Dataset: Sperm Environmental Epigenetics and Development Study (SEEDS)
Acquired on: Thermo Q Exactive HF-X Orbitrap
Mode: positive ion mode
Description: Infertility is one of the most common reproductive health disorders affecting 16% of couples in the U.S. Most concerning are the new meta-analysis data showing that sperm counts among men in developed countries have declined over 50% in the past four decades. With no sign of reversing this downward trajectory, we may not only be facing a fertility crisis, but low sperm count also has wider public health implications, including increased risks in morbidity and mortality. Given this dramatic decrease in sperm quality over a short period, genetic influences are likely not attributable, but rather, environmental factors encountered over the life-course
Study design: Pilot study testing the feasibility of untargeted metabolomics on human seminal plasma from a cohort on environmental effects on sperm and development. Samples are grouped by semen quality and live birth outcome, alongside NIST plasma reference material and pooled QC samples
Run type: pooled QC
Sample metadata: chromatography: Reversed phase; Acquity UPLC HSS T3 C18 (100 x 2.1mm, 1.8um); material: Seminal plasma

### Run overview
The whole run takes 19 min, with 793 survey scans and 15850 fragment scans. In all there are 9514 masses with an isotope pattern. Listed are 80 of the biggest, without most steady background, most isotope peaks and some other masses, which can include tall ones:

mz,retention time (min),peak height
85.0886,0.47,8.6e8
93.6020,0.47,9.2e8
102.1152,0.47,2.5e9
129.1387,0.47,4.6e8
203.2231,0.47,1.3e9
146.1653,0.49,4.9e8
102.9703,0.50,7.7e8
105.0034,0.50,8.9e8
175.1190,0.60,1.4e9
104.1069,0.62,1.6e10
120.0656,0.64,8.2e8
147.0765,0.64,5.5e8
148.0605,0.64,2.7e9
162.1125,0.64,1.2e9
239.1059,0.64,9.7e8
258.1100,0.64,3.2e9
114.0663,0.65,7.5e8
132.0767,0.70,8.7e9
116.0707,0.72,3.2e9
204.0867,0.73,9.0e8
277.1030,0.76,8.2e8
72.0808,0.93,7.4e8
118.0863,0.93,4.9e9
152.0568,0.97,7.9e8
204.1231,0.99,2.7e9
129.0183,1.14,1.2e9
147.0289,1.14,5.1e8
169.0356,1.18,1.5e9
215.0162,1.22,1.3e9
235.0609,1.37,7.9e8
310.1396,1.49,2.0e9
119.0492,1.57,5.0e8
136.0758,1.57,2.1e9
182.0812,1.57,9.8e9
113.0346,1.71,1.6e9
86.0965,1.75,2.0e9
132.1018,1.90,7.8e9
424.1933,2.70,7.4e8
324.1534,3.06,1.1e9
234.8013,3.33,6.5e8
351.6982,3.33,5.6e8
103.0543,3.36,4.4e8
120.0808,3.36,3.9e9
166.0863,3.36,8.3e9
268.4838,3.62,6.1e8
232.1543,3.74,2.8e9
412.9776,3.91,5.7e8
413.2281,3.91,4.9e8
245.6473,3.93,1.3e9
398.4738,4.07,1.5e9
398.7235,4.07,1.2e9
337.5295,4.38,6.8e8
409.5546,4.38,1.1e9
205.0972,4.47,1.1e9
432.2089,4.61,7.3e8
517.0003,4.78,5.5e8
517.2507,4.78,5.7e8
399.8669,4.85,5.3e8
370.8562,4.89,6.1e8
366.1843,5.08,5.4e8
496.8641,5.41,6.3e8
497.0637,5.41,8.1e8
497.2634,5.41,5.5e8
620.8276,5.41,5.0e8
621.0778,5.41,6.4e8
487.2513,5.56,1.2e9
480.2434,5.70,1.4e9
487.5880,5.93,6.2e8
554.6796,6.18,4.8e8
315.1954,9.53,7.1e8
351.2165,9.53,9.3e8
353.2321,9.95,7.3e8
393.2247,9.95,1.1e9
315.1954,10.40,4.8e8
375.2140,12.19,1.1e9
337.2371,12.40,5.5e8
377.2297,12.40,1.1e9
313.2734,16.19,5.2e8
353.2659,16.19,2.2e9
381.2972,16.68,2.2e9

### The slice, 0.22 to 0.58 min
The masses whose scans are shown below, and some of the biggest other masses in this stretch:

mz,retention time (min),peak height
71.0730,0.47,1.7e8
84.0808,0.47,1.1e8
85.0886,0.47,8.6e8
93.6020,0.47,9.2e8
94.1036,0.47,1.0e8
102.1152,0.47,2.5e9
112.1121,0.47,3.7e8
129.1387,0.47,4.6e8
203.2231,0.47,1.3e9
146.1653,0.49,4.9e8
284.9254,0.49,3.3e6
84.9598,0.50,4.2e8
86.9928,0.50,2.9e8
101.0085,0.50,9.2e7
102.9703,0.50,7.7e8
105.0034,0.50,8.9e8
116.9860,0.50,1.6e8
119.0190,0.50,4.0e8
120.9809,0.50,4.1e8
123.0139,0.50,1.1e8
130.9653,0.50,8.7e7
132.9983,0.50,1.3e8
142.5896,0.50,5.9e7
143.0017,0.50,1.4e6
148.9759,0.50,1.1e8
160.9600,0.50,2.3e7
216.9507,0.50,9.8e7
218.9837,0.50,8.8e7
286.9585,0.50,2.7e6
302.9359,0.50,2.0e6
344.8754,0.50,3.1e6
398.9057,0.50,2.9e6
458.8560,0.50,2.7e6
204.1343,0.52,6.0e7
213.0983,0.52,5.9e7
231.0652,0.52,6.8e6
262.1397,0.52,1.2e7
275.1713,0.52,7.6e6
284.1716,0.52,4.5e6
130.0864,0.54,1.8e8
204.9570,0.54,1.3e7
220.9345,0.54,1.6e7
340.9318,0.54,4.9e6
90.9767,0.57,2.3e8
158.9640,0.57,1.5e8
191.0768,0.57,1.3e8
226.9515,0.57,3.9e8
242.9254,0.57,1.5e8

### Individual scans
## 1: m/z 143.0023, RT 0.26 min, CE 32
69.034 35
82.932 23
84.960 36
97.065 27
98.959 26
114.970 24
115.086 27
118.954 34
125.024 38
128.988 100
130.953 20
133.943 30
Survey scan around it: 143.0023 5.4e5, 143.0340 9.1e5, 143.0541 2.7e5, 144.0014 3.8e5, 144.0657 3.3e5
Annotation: Reads as inorganic or metal-containing ion. Confidence 0.65. The spectrum may be mixed.

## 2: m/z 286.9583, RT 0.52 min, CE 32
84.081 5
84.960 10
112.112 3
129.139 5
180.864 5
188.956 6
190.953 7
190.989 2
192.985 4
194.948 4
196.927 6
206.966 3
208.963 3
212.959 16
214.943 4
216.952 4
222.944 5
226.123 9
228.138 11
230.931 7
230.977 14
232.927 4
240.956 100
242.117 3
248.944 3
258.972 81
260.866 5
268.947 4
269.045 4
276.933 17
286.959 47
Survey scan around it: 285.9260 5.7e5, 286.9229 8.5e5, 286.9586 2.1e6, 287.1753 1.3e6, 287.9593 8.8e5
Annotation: Reads as inorganic or metal-containing ion. Confidence 0.80. The spectrum may be mixed.

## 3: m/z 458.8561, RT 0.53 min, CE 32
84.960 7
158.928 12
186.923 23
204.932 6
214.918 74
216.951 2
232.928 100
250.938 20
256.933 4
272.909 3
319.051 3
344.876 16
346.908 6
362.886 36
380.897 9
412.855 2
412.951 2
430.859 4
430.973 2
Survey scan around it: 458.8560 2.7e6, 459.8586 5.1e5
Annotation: Reads as inorganic or metal-containing ion. Confidence 0.80.

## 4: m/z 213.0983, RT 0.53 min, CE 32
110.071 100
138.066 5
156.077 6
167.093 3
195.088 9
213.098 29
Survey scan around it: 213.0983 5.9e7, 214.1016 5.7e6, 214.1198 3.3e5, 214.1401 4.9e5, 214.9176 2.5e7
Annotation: Fragment formulas: 195.088 C8H11N4O2+, 156.077 C6H10N3O2+, 110.071 C5H8N3+. [M+H]+ of C8H12N4O3; a weak lead is Histidylglycine, NC(Cc1c[nH]cn1)C(=O)NCC(=O)O or something close to it. Confidence 0.68. Likely class: Carboxylic acids and derivatives.

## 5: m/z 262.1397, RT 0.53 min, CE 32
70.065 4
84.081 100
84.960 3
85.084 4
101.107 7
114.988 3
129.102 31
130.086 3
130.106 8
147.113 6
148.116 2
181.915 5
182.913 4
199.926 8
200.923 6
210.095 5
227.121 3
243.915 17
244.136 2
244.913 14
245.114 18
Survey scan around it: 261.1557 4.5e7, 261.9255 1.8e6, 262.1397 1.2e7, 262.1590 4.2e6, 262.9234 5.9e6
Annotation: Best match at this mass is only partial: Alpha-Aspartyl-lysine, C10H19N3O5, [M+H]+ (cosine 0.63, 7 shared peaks). Candidate ion formulas, none certain: C10H20N3O5+ 0.95. If right, neutral C10H19N3O5, [M+H]+. If C10H20N3O5+: fragment formulas: 129.102 C6H13N2O+, 84.081 C5H10N+. Losses from the precursor: NH3 to 245.114.

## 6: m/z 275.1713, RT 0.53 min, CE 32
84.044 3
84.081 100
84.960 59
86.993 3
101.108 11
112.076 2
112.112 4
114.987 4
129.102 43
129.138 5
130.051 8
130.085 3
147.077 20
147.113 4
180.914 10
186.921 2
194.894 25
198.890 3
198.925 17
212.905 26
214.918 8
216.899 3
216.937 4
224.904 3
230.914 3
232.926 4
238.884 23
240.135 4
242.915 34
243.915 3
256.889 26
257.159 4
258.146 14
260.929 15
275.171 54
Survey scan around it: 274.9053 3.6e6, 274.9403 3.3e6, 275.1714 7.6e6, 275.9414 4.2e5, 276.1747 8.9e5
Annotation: Assigned ions: 258.146 C11H20N3O4+, 147.077 C5H11N2O3+, 129.102 C6H13N2O+, 84.081 C5H10N+. Ion C11H23N4O4+, likely [M+H]+ of C11H22N4O4; structure open.

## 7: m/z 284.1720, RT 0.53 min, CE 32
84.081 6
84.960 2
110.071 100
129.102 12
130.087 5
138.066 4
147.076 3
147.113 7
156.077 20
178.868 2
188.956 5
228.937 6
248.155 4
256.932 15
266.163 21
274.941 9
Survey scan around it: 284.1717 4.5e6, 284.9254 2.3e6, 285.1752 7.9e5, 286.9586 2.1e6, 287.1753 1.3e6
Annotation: Assigned product ions: 156.077 C6H10N3O2+, 110.071 C5H8N3+. [M+H]+ of C12H21N5O3; a weak lead is Histidinyl-Lysine, NCCCCC(NC(=O)C(N)Cc1c[nH]cn1)C(=O)O or something close to it. Confidence 0.52. Likely class: Carboxylic acids and derivatives.

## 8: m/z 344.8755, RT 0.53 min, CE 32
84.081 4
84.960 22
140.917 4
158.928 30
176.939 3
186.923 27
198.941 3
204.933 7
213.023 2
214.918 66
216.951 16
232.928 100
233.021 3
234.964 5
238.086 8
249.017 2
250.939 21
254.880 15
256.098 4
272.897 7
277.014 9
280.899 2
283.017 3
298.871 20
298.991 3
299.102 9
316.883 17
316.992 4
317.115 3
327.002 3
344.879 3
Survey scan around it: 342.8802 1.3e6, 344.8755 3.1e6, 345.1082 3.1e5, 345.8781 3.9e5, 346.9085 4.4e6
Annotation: Reads as inorganic or metal-containing ion. Confidence 0.80.

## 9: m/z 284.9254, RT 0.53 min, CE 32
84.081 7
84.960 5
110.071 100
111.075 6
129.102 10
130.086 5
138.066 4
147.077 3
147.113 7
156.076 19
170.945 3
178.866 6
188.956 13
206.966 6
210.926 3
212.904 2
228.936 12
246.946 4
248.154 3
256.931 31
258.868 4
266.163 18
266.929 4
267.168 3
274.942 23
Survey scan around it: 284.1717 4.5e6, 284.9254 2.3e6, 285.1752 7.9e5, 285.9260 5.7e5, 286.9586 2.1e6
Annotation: Losses from the precursor: CO to 256.931. Fragments with one fitting formula: 84.081 C5H10N+.

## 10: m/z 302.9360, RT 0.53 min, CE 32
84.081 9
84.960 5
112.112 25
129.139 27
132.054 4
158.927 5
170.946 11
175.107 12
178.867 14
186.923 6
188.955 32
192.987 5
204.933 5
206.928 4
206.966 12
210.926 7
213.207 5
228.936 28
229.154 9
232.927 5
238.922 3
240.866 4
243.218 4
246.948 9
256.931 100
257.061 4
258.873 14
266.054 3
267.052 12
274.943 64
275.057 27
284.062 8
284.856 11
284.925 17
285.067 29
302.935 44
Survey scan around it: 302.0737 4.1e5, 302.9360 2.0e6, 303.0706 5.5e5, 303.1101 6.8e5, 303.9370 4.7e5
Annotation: Losses from the precursor: H2O to 284.925, CH2O2 to 256.931, C2H2O3 to 228.936. Fragments with one fitting formula: 84.081 C5H10N+.

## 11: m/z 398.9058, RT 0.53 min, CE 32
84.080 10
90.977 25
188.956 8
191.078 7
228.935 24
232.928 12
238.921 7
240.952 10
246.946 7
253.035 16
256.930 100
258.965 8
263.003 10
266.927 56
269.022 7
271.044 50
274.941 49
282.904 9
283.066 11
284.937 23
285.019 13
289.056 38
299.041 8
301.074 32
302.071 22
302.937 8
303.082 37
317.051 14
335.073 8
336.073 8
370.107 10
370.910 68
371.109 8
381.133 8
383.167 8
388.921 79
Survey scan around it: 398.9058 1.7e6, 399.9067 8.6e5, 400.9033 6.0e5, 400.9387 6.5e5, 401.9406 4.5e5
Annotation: Reads as inorganic or metal-containing ion. A better scan would help confirm this. Confidence 0.78.

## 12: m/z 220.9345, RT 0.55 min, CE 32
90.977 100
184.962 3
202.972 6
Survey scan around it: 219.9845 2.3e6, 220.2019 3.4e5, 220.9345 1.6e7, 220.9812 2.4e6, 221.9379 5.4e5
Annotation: Reads as inorganic or metal-containing ion. Confidence 0.65.

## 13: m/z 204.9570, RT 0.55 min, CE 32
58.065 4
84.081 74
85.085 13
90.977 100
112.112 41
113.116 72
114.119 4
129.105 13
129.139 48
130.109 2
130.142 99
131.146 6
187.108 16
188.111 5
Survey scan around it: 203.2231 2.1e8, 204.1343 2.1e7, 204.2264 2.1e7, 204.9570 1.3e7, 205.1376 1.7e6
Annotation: No annotation. The spectrum may be mixed.

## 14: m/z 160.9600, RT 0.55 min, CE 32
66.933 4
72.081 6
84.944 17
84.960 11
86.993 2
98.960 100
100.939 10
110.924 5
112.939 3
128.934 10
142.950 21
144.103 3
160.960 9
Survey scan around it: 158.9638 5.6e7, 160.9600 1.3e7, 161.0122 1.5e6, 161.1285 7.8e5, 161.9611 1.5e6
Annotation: Reads as inorganic or metal-containing ion. Confidence 0.80.

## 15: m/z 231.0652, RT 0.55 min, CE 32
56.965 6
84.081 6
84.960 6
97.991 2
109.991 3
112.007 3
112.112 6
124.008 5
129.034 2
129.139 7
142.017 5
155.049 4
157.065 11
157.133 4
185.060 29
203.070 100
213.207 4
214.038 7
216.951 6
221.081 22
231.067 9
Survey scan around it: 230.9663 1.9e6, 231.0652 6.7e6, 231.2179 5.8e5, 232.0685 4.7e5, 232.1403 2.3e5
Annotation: Best ion formula, uncertain: C13H11O4+. This spectrum alone may not be enough to confirm it. Confidence 0.83.

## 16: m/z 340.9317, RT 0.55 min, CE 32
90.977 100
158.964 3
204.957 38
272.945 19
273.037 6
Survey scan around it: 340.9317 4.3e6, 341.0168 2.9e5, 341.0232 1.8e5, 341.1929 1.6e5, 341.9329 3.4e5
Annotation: Reads as inorganic or metal-containing ion. Confidence 0.80.

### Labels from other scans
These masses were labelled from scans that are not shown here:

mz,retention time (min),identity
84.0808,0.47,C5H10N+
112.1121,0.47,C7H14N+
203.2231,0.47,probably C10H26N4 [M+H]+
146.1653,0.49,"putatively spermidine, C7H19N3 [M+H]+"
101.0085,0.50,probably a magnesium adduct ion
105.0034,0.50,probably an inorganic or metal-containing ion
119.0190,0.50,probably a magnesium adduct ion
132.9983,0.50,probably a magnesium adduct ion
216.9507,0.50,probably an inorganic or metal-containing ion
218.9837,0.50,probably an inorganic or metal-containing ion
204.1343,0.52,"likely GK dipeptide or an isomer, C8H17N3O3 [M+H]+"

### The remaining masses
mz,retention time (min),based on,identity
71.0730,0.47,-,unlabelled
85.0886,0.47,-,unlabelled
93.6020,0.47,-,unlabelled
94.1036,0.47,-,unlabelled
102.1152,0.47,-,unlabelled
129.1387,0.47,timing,probably [M+H-NH3]+ of the molecule that gives 146.1653 (putatively spermidine)
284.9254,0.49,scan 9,unlabelled
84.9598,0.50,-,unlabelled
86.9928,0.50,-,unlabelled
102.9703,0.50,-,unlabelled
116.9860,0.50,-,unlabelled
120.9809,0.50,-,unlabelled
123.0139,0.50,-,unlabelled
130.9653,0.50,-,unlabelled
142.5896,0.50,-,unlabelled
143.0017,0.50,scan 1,probably an inorganic or metal-containing ion
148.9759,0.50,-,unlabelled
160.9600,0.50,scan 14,probably an inorganic or metal-containing ion
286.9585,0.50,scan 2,probably an inorganic or metal-containing ion
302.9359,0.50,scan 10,unlabelled
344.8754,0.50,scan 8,probably an inorganic or metal-containing ion
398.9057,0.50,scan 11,probably an inorganic or metal-containing ion
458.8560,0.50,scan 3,probably an inorganic or metal-containing ion
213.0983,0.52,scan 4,"tentatively Histidylglycine or an isomer, C8H12N4O3 [M+H]+"
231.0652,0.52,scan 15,tentatively C13H11O4+
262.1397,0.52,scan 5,unlabelled
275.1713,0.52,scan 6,probably C11H22N4O4 [M+H]+
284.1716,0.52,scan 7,"tentatively Histidinyl-Lysine or an isomer, C12H21N5O3 [M+H]+"
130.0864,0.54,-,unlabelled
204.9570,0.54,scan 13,unlabelled
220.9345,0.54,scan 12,probably an inorganic or metal-containing ion
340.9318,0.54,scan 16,probably an inorganic or metal-containing ion
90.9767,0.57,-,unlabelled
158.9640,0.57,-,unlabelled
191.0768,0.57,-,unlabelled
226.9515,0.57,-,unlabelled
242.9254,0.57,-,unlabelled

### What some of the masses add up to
- At 0.49 min, 2 masses probably come from one molecule, putatively spermidine (C7H19N3): 146.1653 [M+H]+ and 129.1387 [M+H-NH3]+.